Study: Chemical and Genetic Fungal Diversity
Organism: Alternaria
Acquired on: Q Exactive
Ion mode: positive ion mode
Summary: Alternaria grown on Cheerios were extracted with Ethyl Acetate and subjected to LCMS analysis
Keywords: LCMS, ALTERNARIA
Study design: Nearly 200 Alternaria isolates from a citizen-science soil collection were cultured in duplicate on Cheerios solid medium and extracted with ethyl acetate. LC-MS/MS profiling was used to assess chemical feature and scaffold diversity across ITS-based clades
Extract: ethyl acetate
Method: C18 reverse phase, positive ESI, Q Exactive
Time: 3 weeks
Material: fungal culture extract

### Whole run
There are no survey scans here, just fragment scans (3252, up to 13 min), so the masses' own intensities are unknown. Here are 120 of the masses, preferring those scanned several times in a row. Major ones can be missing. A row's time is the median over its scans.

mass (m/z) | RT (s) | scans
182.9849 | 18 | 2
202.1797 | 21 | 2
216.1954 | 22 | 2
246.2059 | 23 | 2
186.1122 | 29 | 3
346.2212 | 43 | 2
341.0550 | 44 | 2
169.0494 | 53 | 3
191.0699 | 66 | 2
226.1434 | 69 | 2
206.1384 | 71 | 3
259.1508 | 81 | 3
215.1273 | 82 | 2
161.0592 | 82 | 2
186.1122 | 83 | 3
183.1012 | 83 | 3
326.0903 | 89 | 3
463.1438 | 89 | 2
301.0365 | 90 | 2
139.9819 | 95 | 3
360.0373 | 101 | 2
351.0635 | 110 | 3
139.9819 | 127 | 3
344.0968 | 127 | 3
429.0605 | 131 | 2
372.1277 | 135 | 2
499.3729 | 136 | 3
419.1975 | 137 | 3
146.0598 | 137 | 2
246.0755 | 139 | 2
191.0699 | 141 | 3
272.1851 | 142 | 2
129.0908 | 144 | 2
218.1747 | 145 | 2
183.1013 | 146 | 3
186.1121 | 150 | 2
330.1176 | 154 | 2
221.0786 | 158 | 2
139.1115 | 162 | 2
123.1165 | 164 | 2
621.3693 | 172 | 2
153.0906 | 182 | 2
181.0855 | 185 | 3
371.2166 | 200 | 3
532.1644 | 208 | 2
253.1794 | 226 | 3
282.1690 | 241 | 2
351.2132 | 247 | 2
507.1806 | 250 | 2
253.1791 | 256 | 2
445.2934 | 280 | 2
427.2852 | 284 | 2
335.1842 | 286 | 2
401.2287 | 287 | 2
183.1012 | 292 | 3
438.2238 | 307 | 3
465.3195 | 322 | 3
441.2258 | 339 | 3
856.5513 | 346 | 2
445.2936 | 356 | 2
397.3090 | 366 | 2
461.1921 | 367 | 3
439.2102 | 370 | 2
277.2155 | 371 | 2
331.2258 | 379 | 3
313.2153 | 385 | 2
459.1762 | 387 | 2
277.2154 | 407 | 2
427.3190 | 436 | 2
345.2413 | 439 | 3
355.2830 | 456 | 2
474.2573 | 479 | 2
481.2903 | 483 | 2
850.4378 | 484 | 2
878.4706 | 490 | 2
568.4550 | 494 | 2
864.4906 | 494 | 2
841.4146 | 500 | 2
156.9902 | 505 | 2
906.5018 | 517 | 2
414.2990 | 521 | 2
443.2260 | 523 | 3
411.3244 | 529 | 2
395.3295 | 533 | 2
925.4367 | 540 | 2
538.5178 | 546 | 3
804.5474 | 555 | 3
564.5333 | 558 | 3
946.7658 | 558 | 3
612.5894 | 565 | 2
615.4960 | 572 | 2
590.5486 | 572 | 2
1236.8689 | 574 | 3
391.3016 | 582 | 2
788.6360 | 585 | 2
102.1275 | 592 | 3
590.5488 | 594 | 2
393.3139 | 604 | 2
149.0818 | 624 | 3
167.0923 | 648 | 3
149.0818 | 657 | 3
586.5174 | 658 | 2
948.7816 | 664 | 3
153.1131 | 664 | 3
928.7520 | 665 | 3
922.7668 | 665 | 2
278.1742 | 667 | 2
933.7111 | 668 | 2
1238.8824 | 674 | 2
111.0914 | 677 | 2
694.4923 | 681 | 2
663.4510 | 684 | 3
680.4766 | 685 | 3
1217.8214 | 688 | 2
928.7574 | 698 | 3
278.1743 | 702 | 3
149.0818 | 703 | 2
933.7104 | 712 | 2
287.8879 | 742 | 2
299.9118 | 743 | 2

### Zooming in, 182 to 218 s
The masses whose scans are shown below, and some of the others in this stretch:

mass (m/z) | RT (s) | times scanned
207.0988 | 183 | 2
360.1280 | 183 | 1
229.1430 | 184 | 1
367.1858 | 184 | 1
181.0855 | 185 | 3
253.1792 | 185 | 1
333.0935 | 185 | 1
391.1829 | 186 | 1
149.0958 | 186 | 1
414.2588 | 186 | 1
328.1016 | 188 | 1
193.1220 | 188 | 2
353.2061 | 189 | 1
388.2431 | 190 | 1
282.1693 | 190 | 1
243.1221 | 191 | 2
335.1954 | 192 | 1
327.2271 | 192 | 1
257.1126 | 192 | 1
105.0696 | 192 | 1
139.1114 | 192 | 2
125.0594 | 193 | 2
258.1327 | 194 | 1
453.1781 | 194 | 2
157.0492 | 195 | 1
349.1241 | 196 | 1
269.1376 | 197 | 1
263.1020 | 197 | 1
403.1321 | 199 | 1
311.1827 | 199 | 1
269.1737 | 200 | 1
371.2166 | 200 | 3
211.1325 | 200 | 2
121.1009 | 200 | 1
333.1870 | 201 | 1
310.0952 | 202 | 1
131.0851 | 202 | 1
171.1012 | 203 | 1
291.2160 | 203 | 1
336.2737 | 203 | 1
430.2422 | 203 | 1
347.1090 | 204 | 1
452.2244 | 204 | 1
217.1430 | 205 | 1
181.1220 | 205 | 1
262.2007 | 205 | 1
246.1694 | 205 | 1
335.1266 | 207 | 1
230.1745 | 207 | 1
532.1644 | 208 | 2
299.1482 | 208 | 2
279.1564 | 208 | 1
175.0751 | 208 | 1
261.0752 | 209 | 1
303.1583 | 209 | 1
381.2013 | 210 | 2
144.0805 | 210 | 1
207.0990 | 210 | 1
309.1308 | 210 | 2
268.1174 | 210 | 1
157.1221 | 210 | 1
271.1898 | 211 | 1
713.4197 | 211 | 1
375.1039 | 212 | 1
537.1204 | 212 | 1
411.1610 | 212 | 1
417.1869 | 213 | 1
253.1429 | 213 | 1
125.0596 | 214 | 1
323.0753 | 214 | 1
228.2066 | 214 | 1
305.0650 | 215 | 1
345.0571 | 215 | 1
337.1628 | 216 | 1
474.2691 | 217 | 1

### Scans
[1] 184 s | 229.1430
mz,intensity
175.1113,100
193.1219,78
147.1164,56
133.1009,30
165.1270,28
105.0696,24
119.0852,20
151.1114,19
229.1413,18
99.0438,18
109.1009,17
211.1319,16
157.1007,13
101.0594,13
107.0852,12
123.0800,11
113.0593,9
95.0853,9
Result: Probably FA 12:2;O2, C12H20O4, as [M+H]+. (p = 0.71).
Fragment ions: 95.0853 C7H11+ | 99.0438 C5H7O2+ | 101.0594 C5H9O2+ | 105.0696 C8H9+ | 107.0852 C8H11+ | 109.1009 C8H13+ | 113.0593 C6H9O2+ | 119.0852 C9H11+ | 123.0800 C8H11O+ | 133.1009 C10H13+ | 147.1164 C11H15+ | 151.1114 C10H15O+ loss of C2H6O3 | 157.1007 C12H13+ | 165.1270 C11H17O+ loss of CH2O2 + H2O | 175.1113 C12H15O+ loss of 3 H2O | 193.1219 C12H17O2+ loss of 2 H2O | 211.1319 C12H19O3+ loss of H2O | 229.1413 C12H21O4+ (precursor)

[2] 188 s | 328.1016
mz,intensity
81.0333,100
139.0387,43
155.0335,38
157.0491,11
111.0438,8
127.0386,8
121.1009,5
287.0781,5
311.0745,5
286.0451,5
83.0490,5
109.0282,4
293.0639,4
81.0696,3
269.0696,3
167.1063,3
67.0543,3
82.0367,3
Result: The ion is C14H18NO8+. (p = 0.99).
Fragment ions: 81.0333 C5H5O+ | 83.0490 C5H7O+ | 109.0282 C6H5O2+ | 111.0438 C6H7O2+ | 127.0386 C6H7O3+ | 139.0387 C7H7O3+ | 155.0335 C7H7O4+ | 157.0491 C7H9O4+ | 293.0639 C14H13O7+ loss of H2O + NH3 | 311.0745 C14H15O8+ loss of NH3

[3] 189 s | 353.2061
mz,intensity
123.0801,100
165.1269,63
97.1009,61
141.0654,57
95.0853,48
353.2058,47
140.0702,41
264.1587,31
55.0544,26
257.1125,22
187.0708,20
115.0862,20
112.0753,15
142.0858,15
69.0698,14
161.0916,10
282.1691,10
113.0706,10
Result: The ion is C18H29N2O5+. (p = 0.93).
Fragment ions: 55.0544 C4H7+ | 69.0698 C5H9+ | 95.0853 C7H11+ | 97.1009 C7H13+ | 112.0753 C6H10NO+ | 113.0706 C5H9N2O+ | 115.0862 C5H11N2O+ | 123.0801 C8H11O+ | 140.0702 C7H10NO2+ | 141.0654 C6H9N2O2+ | 142.0858 C7H12NO2+ | 161.0916 C6H13N2O3+ | 165.1269 C11H17O+ | 187.0708 C7H11N2O4+ | 257.1125 C11H17N2O5+ loss of C7H12 | 264.1587 C15H22NO3+ loss of C3H7NO2 | 282.1691 C15H24NO4+ loss of C3H5NO | 353.2058 C18H29N2O5+ (precursor)

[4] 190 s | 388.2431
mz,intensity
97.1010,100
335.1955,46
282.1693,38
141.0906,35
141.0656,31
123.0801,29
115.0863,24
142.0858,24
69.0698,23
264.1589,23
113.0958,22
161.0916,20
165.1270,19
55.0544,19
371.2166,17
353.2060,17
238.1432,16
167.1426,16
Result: C18H34N3O6+; most likely C18H30N2O6 as [M+NH4]+. No structure assigned. (p = 0.80).
Fragment ions: 55.0544 C4H7+ | 69.0698 C5H9+ | 97.1010 C7H13+ | 113.0958 C7H13O+ | 115.0863 C5H11N2O+ | 123.0801 C8H11O+ | 141.0656 C6H9N2O2+ | 141.0906 C8H13O2+ | 142.0858 C7H12NO2+ | 161.0916 C6H13N2O3+ | 165.1270 C11H17O+ | 167.1426 C11H19O+ | 238.1432 C13H20NO3+ | 264.1589 C15H22NO3+ | 282.1693 C15H24NO4+ | 335.1955 C18H27N2O4+ loss of 2 H2O + NH3 | 353.2060 C18H29N2O5+ loss of H2O + NH3 | 371.2166 C18H31N2O6+ loss of NH3

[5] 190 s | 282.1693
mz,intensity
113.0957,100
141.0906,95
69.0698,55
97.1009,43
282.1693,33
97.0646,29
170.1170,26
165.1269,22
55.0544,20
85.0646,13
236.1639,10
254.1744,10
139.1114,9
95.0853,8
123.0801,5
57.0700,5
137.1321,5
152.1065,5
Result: The ion is C15H24NO4+. (p = 0.99).
Fragment ions: 55.0544 C4H7+ | 57.0700 C4H9+ | 69.0698 C5H9+ | 85.0646 C5H9O+ | 95.0853 C7H11+ | 97.0646 C6H9O+ | 97.1009 C7H13+ | 113.0957 C7H13O+ | 123.0801 C8H11O+ | 137.1321 C10H17+ | 139.1114 C9H15O+ | 141.0906 C8H13O2+ | 152.1065 C9H14NO+ | 165.1269 C11H17O+ | 170.1170 C9H16NO2+ | 236.1639 C14H22NO2+ loss of CH2O2 | 254.1744 C14H24NO3+ loss of CO | 282.1693 C15H24NO4+ (precursor)

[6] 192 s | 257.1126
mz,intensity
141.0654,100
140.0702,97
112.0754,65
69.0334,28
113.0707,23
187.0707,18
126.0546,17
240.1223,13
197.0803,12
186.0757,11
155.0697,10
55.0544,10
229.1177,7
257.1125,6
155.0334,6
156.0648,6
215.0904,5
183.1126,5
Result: The ion is C11H17N2O5+. (p = 0.98).
Fragment ions: 55.0544 C4H7+ | 69.0334 C4H5O+ | 112.0754 C6H10NO+ | 113.0707 C5H9N2O+ | 126.0546 C6H8NO2+ | 140.0702 C7H10NO2+ | 141.0654 C6H9N2O2+ | 155.0334 C7H7O4+ | 155.0697 C8H11O3+ | 156.0648 C7H10NO3+ | 183.1126 C9H15N2O2+ loss of C2H2O3 | 186.0757 C8H12NO4+ loss of C3H5NO | 187.0707 C7H11N2O4+ loss of C4H6O | 197.0803 C10H13O4+ loss of CH4N2O | 215.0904 C10H15O5+ loss of CH2N2 | 229.1177 C10H17N2O4+ loss of CO | 257.1125 C11H17N2O5+ (precursor)

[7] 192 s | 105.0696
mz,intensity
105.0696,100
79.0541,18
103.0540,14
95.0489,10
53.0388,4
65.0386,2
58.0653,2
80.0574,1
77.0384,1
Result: The ion is C8H9+. (p = 1.00).
Fragment ions: 53.0388 C4H5+ loss of C4H4 | 65.0386 C5H5+ loss of C3H4 | 79.0541 C6H7+ loss of C2H2 | 105.0696 C8H9+ (precursor)

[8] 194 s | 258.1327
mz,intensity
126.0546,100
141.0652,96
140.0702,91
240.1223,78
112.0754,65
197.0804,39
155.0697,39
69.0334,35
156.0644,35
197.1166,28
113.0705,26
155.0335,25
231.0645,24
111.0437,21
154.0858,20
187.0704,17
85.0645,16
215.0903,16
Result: Best ion formula, uncertain: C12H20NO5+. (p = 0.83).
Fragment ions: 69.0334 C4H5O+ | 85.0645 C5H9O+ | 111.0437 C6H7O2+ | 112.0754 C6H10NO+ | 126.0546 C6H8NO2+ | 140.0702 C7H10NO2+ | 154.0858 C8H12NO2+ | 155.0335 C7H7O4+ | 155.0697 C8H11O3+ | 156.0644 C7H10NO3+ | 197.0804 C10H13O4+ loss of C2H7NO | 197.1166 C11H17O3+ loss of CH3NO2 | 215.0903 C10H15O5+ loss of C2H5N | 240.1223 C12H18NO4+ loss of H2O

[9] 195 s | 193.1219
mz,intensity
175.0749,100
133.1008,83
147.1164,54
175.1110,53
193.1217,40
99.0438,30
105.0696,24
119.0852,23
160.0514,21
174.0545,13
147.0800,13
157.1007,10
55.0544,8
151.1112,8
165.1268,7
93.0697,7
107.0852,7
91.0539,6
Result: Elutes with scan 1, and together they fit one molecule, C12H20O4, as [M+H]+ there and [M+H-2H2O]+ here. So this ion is probably C12H17O2+.
Fragment ions: 55.0544 C4H7+ | 91.0539 C7H7+ | 93.0697 C7H9+ | 99.0438 C5H7O2+ loss of C7H10 | 105.0696 C8H9+ loss of C4H8O2 | 107.0852 C8H11+ loss of C4H6O2 | 119.0852 C9H11+ loss of C3H6O2 | 133.1008 C10H13+ loss of C2H4O2 | 147.0800 C10H11O+ loss of C2H6O | 147.1164 C11H15+ loss of CH2O2 | 151.1112 C10H15O+ loss of C2H2O | 157.1007 C12H13+ loss of 2 H2O | 165.1268 C11H17O+ loss of CO | 175.1110 C12H15O+ loss of H2O | 193.1217 C12H17O2+ (precursor)

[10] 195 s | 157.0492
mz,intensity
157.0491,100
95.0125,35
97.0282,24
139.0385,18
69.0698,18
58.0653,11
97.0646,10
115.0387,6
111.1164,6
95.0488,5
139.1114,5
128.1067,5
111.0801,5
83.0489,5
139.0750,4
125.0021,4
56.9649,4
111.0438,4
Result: C7H9O4+; most likely C7H8O4 as [M+H]+. No structure assigned. (p = 0.90).
Fragment ions: 69.0698 C5H9+ loss of C2O4 | 83.0489 C5H7O+ loss of C2H2O3 | 95.0125 C5H3O2+ loss of C2H6O2 | 95.0488 C6H7O+ loss of CH2O3 | 97.0282 C5H5O2+ loss of C2H4O2 | 111.0438 C6H7O2+ loss of CH2O2 | 115.0387 C5H7O3+ loss of C2H2O | 139.0385 C7H7O3+ loss of H2O | 157.0491 C7H9O4+ (precursor)

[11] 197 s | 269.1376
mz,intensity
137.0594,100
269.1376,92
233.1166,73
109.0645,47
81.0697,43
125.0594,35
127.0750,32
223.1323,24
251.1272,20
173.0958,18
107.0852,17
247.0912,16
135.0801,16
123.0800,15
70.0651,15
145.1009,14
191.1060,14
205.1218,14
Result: Precursor ion composition C14H21O5+; no structure assigned.
Fragment ions: 81.0697 C6H9+ | 107.0852 C8H11+ | 109.0645 C7H9O+ | 123.0800 C8H11O+ | 125.0594 C7H9O2+ | 127.0750 C7H11O2+ | 135.0801 C9H11O+ | 137.0594 C8H9O2+ | 145.1009 C11H13+ | 173.0958 C12H13O+ | 191.1060 C12H15O2+ loss of C2H6O3 | 205.1218 C13H17O2+ loss of CH2O2 + H2O | 223.1323 C13H19O3+ loss of CH2O2 | 233.1166 C14H17O3+ loss of 2 H2O | 251.1272 C14H19O4+ loss of H2O | 269.1376 C14H21O5+ (precursor)

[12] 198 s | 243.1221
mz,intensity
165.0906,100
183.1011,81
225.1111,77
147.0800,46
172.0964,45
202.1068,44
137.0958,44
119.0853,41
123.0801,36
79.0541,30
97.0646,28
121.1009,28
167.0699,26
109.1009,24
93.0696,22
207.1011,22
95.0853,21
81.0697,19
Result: C12H19O5+; most likely C12H18O5 as [M+H]+. No structure assigned. (p = 0.84).
Fragment ions: 79.0541 C6H7+ | 81.0697 C6H9+ | 93.0696 C7H9+ | 95.0853 C7H11+ | 97.0646 C6H9O+ | 109.1009 C8H13+ | 119.0853 C9H11+ | 123.0801 C8H11O+ | 137.0958 C9H13O+ | 147.0800 C10H11O+ | 165.0906 C10H13O2+ loss of C2H6O3 | 167.0699 C9H11O3+ loss of C3H8O2 | 183.1011 C10H15O3+ loss of C2H4O2 | 207.1011 C12H15O3+ loss of 2 H2O | 225.1111 C12H17O4+ loss of H2O

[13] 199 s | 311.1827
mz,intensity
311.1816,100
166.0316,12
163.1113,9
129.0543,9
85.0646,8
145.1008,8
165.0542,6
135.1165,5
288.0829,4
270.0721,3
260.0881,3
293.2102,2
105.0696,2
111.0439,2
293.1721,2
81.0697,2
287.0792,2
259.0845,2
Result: Neutral losses: H2O to 293.1721. By mass alone: 145.1008 C11H13+, 135.1165 C10H15+, 129.0543 C6H9O3+, 111.0439 C6H7O2+, 105.0696 C8H9+, 85.0646 C5H9O+, 81.0697 C6H9+.

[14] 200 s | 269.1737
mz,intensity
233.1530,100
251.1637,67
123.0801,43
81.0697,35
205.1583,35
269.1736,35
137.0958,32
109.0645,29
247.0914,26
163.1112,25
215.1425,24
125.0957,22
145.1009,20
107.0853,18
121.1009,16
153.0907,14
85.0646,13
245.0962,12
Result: The ion is C15H25O4+. (p = 0.99).
Fragment ions: 81.0697 C6H9+ | 85.0646 C5H9O+ | 107.0853 C8H11+ | 109.0645 C7H9O+ | 123.0801 C8H11O+ | 125.0957 C8H13O+ | 137.0958 C9H13O+ | 145.1009 C11H13+ | 153.0907 C9H13O2+ | 163.1112 C11H15O+ | 205.1583 C14H21O+ loss of CH2O2 + H2O | 215.1425 C15H19O+ loss of 3 H2O | 233.1530 C15H21O2+ loss of 2 H2O | 251.1637 C15H23O3+ loss of H2O | 269.1736 C15H25O4+ (precursor)

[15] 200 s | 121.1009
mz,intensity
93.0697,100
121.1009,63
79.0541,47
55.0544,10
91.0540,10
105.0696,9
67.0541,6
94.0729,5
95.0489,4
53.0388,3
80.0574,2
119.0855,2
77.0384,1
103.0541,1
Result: The ion is C9H13+. (p = 1.00).
Fragment ions: 55.0544 C4H7+ loss of C5H6 | 67.0541 C5H7+ loss of C4H6 | 79.0541 C6H7+ loss of C3H6 | 91.0540 C7H7+ loss of C2H6 | 93.0697 C7H9+ loss of C2H4 | 105.0696 C8H9+ loss of CH4

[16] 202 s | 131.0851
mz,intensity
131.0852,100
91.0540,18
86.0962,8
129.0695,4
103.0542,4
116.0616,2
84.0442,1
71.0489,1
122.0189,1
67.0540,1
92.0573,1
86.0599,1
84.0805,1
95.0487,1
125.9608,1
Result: Neutral losses: C2H4 to 103.0542. By mass alone: 129.0695 C10H9+, 103.0542 C8H7+, 91.0540 C7H7+.

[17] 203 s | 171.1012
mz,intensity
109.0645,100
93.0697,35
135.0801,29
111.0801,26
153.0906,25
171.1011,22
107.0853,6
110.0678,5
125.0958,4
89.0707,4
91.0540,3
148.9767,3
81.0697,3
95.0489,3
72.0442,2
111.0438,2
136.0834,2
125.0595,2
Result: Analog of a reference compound (CC=CC(CC(=O)O)CC(=O)O); mass difference -1.9793, +CH2 -O. 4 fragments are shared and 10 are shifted. That gives C9H14O3 ([M+H]+). Treat the relationship as a lead only.
Fragment ions: 81.0697 C6H9+ loss of C3H6O3 | 91.0540 C7H7+ | 93.0697 C7H9+ loss of C2H6O3 | 95.0489 C6H7O+ loss of C3H8O2 | 107.0853 C8H11+ loss of CH2O2 + H2O | 109.0645 C7H9O+ loss of C2H6O2 | 111.0801 C7H11O+ loss of C2H4O2 | 125.0958 C8H13O+ loss of CH2O2 | 135.0801 C9H11O+ loss of 2 H2O | 153.0906 C9H13O2+ loss of H2O | 171.1011 C9H15O3+ (precursor)

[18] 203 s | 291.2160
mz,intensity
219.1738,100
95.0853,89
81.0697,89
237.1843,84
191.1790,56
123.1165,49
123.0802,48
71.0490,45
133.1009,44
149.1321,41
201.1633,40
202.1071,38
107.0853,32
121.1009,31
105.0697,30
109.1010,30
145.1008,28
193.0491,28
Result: Neutral losses: 3 H2O to 237.1843. By mass alone: 81.0697 C6H9+, 71.0490 C4H7O+.

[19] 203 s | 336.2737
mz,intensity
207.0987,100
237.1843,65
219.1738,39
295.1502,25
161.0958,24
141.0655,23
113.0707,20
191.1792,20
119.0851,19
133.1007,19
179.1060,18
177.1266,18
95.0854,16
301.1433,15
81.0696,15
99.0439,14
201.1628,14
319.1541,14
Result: By mass alone: 133.1007 C10H13+, 119.0851 C9H11+, 113.0707 C5H9N2O+, 99.0439 C5H7O2+, 95.0854 C7H11+, 81.0696 C6H9+.

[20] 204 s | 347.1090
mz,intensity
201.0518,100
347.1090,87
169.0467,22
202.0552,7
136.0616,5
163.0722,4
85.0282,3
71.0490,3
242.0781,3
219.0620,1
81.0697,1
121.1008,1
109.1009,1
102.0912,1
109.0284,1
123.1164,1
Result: C16H20NaO7+; most likely C16H20O7 as [M+Na]+. No structure assigned. (p = 0.97).
Fragment ions: 163.0722 C8H12NaO2+ | 169.0467 C6H10NaO4+ | 201.0518 C10H10NaO3+ | 347.1090 C16H20NaO7+ (precursor)

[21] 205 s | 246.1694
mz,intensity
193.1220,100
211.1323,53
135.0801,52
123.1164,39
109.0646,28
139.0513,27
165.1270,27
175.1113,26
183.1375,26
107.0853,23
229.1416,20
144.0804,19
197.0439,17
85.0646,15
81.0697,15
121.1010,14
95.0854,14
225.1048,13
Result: The ion is C12H24NO4+. (p = 1.00).
Fragment ions: 81.0697 C6H9+ | 85.0646 C5H9O+ | 95.0854 C7H11+ | 107.0853 C8H11+ | 109.0646 C7H9O+ | 123.1164 C9H15+ | 135.0801 C9H11O+ | 165.1270 C11H17O+ | 175.1113 C12H15O+ | 183.1375 C11H19O2+ loss of CH5NO2 | 193.1220 C12H17O2+ loss of 2 H2O + NH3 | 211.1323 C12H19O3+ loss of H2O + NH3

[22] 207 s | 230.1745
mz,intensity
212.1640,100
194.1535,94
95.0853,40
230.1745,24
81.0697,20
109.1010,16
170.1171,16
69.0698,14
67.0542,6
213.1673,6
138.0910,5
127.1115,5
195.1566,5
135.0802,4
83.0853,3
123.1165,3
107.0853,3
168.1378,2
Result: C12H24NO3+; most likely C12H23NO3 as [M+H]+. No structure assigned. (p = 0.90).
Fragment ions: 67.0542 C5H7+ | 69.0698 C5H9+ | 81.0697 C6H9+ | 95.0853 C7H11+ | 109.1010 C8H13+ | 127.1115 C8H15O+ | 135.0802 C9H11O+ | 170.1171 C9H16NO2+ loss of C3H8O | 194.1535 C12H20NO+ loss of 2 H2O | 212.1640 C12H22NO2+ loss of H2O | 230.1745 C12H24NO3+ (precursor)

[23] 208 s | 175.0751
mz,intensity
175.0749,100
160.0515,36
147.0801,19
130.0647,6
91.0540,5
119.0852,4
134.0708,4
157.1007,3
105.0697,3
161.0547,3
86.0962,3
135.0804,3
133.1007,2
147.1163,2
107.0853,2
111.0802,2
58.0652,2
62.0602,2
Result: The ion is C11H11O2+. (p = 1.00).
Chance of each structure for C11H10O2 [M+H]+: 0.37 4-Methoxy-1-naphthol, COc1ccc(O)c2ccccc12 | 0.06 8-Methoxynaphthalene-1-ol, COc1cccc2cccc(O)c12 | 0.06 5-methoxynaphthalen-1-ol, COc1cccc2c(O)cccc12 | 0.51 other
Fragment ions: 91.0540 C7H7+ loss of C4H4O2 | 105.0697 C8H9+ loss of C3H2O2 | 119.0852 C9H11+ loss of C2O2 | 147.0801 C10H11O+ loss of CO | 160.0515 C10H8O2+• | 175.0749 C11H11O2+ (precursor)

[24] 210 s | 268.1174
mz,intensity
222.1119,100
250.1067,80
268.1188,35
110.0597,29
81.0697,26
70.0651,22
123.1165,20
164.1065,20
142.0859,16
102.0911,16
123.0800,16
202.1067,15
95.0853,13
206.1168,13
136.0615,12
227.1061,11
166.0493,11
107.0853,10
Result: C13H18NO5+; most likely C13H17NO5 as [M+H]+. No structure assigned. (p = 0.93).
Fragment ions: 70.0651 C4H8N+ | 81.0697 C6H9+ | 95.0853 C7H11+ | 102.0911 C5H12NO+ | 107.0853 C8H11+ | 110.0597 C6H8NO+ | 123.0800 C8H11O+ | 123.1165 C9H15+ | 142.0859 C7H12NO2+ | 164.1065 C10H14NO+ | 166.0493 C8H8NO3+ | 202.1067 C9H16NO4+ loss of C4H2O | 206.1168 C12H16NO2+ loss of CH2O3 | 222.1119 C12H16NO3+ loss of CH2O2 | 250.1067 C13H16NO4+ loss of H2O | 268.1188 C13H18NO5+ (precursor)

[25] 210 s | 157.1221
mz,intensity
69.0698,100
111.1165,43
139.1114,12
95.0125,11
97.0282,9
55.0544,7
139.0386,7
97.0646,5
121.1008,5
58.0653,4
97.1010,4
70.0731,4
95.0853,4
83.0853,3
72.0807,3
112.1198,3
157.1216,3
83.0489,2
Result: C9H17O2+; most likely C9H16O2 as [M+H]+. No structure assigned. (p = 0.98).
Chance of each structure for C9H16O2 [M+H]+: 0.05 Delta-nonalactone, CCCCC1CCCC(=O)O1 | 0.04 5-butan-2-yl-3-methyloxolan-2-one, CCC(C)C1CC(C)C(=O)O1 | 0.04 3-methyl-6-propyloxan-2-one, CCCC1CCC(C)C(=O)O1 | 0.04 7-ethyl-3-methyloxepan-2-one, CCC1CCCC(C)C(=O)O1 | 0.83 other
Fragment ions: 55.0544 C4H7+ | 69.0698 C5H9+ loss of C4H8O2 | 97.0646 C6H9O+ loss of C3H8O | 111.1165 C8H15+ loss of CH2O2 | 139.1114 C9H15O+ loss of H2O | 157.1216 C9H17O2+ (precursor)

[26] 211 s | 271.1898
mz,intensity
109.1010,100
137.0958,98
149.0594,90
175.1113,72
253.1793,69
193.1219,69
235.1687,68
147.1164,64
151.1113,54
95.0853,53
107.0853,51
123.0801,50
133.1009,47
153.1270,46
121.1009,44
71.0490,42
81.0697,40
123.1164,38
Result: C15H27O4+; most likely C15H26O4 as [M+H]+. No structure assigned. (p = 0.92).
Fragment ions: 71.0490 C4H7O+ | 81.0697 C6H9+ | 95.0853 C7H11+ | 107.0853 C8H11+ | 109.1010 C8H13+ | 123.0801 C8H11O+ | 123.1164 C9H15+ | 133.1009 C10H13+ | 137.0958 C9H13O+ | 147.1164 C11H15+ | 149.0594 C9H9O2+ | 151.1113 C10H15O+ | 153.1270 C10H17O+ | 175.1113 C12H15O+ | 193.1219 C12H17O2+ | 235.1687 C15H23O2+ loss of 2 H2O | 253.1793 C15H25O3+ loss of H2O

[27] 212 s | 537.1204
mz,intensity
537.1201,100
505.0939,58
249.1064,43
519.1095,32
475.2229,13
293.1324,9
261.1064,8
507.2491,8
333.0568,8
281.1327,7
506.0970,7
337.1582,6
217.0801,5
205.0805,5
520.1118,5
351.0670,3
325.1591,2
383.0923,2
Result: C22H26NaO14+; most likely C22H26O14 as [M+Na]+. No structure assigned. (p = 0.92).
Fragment ions: 333.0568 C14H14NaO8+ | 351.0670 C14H16NaO9+ | 505.0939 C21H22NaO13+ loss of CH4O | 519.1095 C22H24NaO13+ loss of H2O | 537.1201 C22H26NaO14+ (precursor)

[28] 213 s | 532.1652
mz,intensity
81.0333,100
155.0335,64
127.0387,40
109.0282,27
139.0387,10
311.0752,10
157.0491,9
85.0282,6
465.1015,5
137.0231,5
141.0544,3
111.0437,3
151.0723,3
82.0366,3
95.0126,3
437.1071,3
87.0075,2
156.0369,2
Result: Appears at about the same time as scan 27, and together they fit one molecule, C22H26O14, as [M+Na]+ there and [M+NH4]+ here. That would make the ion C22H30NO14+.
Fragment ions: 81.0333 C5H5O+ | 85.0282 C4H5O2+ | 109.0282 C6H5O2+ | 127.0387 C6H7O3+ | 137.0231 C7H5O3+ | 139.0387 C7H7O3+ | 155.0335 C7H7O4+ | 157.0491 C7H9O4+ | 311.0752 C14H15O8+ | 465.1015 C21H21O12+

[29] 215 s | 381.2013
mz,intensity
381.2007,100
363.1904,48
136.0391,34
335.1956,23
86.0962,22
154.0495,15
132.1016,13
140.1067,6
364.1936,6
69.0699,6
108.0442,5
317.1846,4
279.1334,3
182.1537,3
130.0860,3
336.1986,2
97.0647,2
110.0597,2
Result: Level 4: C19H28N2O6 | [M+H]+.
Fragment ions: 69.0699 C5H9+ | 86.0962 C5H12N+ | 97.0647 C6H9O+ | 108.0442 C6H6NO+ | 130.0860 C6H12NO2+ | 132.1016 C6H14NO2+ | 136.0391 C7H6NO2+ | 140.1067 C8H14NO+ | 154.0495 C7H8NO3+ | 182.1537 C11H20NO+ | 279.1334 C14H19N2O4+ | 317.1846 C18H25N2O3+ loss of CH2O2 + H2O | 335.1956 C18H27N2O4+ loss of CH2O2 | 363.1904 C19H27N2O5+ loss of H2O | 381.2007 C19H29N2O6+ (precursor)

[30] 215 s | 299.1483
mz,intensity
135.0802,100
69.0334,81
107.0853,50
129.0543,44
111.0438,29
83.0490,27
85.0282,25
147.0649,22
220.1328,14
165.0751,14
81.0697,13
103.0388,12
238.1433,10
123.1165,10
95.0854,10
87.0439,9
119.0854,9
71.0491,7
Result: C15H23O6+; most likely C15H22O6 as [M+H]+. No structure assigned. (p = 0.95).
Chance of each structure for C15H22O6 [M+H]+: 0.14 Cc1ccc(C2OCC(O)C(C(O)C(O)CO)O2)cc1C | 0.11 Cc1ccc(C2OC(CO)C(O)C(C(O)CO)O2)cc1C | 0.05 Cc1ccc(C2OCC(O)C(C(O)C(O)CO)O2)c(C)c1 | 0.70 other
Fragment ions: 69.0334 C4H5O+ | 71.0491 C4H7O+ | 81.0697 C6H9+ | 83.0490 C5H7O+ | 85.0282 C4H5O2+ | 87.0439 C4H7O2+ | 95.0854 C7H11+ | 103.0388 C4H7O3+ | 107.0853 C8H11+ | 111.0438 C6H7O2+ | 119.0854 C9H11+ | 123.1165 C9H15+ | 129.0543 C6H9O3+ | 135.0802 C9H11O+ | 147.0649 C6H11O4+ | 165.0751 C6H13O5+

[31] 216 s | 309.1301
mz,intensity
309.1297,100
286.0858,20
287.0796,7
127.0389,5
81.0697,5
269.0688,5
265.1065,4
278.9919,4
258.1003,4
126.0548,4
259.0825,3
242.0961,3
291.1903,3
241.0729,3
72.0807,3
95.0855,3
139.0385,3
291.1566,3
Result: Best ion formula, uncertain: C14H22NaO6+. The call may need more than this one scan.

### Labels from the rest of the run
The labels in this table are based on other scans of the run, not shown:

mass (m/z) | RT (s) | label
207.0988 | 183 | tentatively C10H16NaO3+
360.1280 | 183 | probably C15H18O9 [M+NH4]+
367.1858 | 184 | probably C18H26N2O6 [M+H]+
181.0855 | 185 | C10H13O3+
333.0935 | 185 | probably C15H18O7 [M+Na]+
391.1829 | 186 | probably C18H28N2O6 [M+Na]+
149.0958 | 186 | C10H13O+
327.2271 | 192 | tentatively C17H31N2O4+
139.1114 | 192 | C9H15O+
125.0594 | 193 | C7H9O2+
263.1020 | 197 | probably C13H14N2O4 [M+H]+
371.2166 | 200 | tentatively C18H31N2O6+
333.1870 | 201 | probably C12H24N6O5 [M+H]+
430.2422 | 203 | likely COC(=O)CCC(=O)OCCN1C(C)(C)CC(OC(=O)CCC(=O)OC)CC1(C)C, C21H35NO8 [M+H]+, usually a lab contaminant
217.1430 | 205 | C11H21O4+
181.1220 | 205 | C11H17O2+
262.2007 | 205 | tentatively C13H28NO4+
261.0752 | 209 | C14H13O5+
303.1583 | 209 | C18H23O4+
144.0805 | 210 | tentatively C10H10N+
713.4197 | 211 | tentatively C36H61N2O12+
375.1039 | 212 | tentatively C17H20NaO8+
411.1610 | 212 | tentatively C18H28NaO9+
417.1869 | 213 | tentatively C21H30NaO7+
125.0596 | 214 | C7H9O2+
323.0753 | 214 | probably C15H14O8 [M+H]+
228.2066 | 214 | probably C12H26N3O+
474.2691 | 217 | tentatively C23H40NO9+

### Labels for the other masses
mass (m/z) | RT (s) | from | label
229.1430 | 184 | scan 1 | likely FA 12:2;O2, C12H20O4 [M+H]+
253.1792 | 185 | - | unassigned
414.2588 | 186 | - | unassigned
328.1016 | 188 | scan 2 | C14H18NO8+
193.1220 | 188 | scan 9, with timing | probably [M+H-2H2O]+ of the molecule that gives 229.1430 (likely FA 12:2;O2)
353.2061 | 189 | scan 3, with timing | probably [M+H-H2O]+ of the molecule that gives 388.2431 (C18H30N2O6)
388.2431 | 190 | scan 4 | probably C18H30N2O6 [M+NH4]+
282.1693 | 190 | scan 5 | C15H24NO4+
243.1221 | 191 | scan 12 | probably C12H18O5 [M+H]+
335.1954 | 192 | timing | probably [M+H-2H2O]+ of the molecule that gives 388.2431 (C18H30N2O6)
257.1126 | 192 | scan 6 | C11H17N2O5+
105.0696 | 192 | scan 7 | C8H9+
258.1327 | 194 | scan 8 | tentatively C12H20NO5+
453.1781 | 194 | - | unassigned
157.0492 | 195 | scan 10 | probably C7H8O4 [M+H]+
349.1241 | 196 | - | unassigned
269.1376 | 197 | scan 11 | C14H21O5+
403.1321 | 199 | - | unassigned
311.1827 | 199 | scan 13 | unassigned
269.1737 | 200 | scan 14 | C15H25O4+
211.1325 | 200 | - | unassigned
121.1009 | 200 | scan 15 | C9H13+
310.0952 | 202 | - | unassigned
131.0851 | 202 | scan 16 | unassigned
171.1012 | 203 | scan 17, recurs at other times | probably C9H14O3 [M+H]+ (perhaps background, or a peak's tail)
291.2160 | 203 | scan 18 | unassigned
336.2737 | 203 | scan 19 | unassigned
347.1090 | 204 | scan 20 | probably C16H20O7 [M+Na]+
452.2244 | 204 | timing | probably [M+Na]+ of the molecule that gives 430.2422 (C21H35NO8), usually a lab contaminant
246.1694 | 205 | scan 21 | C12H24NO4+
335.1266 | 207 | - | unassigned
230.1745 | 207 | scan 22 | probably C12H23NO3 [M+H]+
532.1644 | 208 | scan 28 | probably C22H26O14 [M+NH4]+
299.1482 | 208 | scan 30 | probably C15H22O6 [M+H]+
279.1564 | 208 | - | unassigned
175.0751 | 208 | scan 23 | C11H11O2+
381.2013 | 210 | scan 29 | probably C19H28N2O6 [M+H]+
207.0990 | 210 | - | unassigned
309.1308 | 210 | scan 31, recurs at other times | tentatively C14H22NaO6+ (perhaps background, or a peak's tail)
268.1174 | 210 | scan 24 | probably C13H17NO5 [M+H]+
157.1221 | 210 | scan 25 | probably C9H16O2 [M+H]+
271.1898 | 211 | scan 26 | probably C15H26O4 [M+H]+
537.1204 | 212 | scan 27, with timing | probably [M+Na]+ of the molecule that gives 532.1644 (C22H26O14)
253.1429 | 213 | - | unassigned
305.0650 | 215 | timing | probably [M+H-H2O]+ of the molecule that gives 323.0753 (C15H14O8)
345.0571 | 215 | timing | probably [M+Na]+ of the molecule that gives 323.0753 (C15H14O8)
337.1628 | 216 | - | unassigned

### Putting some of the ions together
- At 184 s, 2 masses probably come from one molecule, likely FA 12:2;O2 (C12H20O4): 229.1430 [M+H]+ and 193.1220 [M+H-2H2O]+.
- At 190 s, 3 masses probably come from one molecule, C18H30N2O6: 388.2431 [M+NH4]+, 353.2061 [M+H-H2O]+ and 335.1954 [M+H-2H2O]+.
- At 203 s, 2 masses probably come from one molecule, likely COC(=O)CCC(=O)OCCN1C(C)(C)CC(OC(=O)CCC(=O)OC)CC1(C)C (C21H35NO8), usually a lab contaminant: 430.2422 [M+H]+ and 452.2244 [M+Na]+.
- At 208 s, 2 masses probably come from one molecule, C22H26O14: 532.1644 [M+NH4]+ and 537.1204 [M+Na]+.
- At 214 s, 3 masses probably come from one molecule, C15H14O8: 323.0753 [M+H]+, 345.0571 [M+Na]+ and 305.0650 [M+H-H2O]+.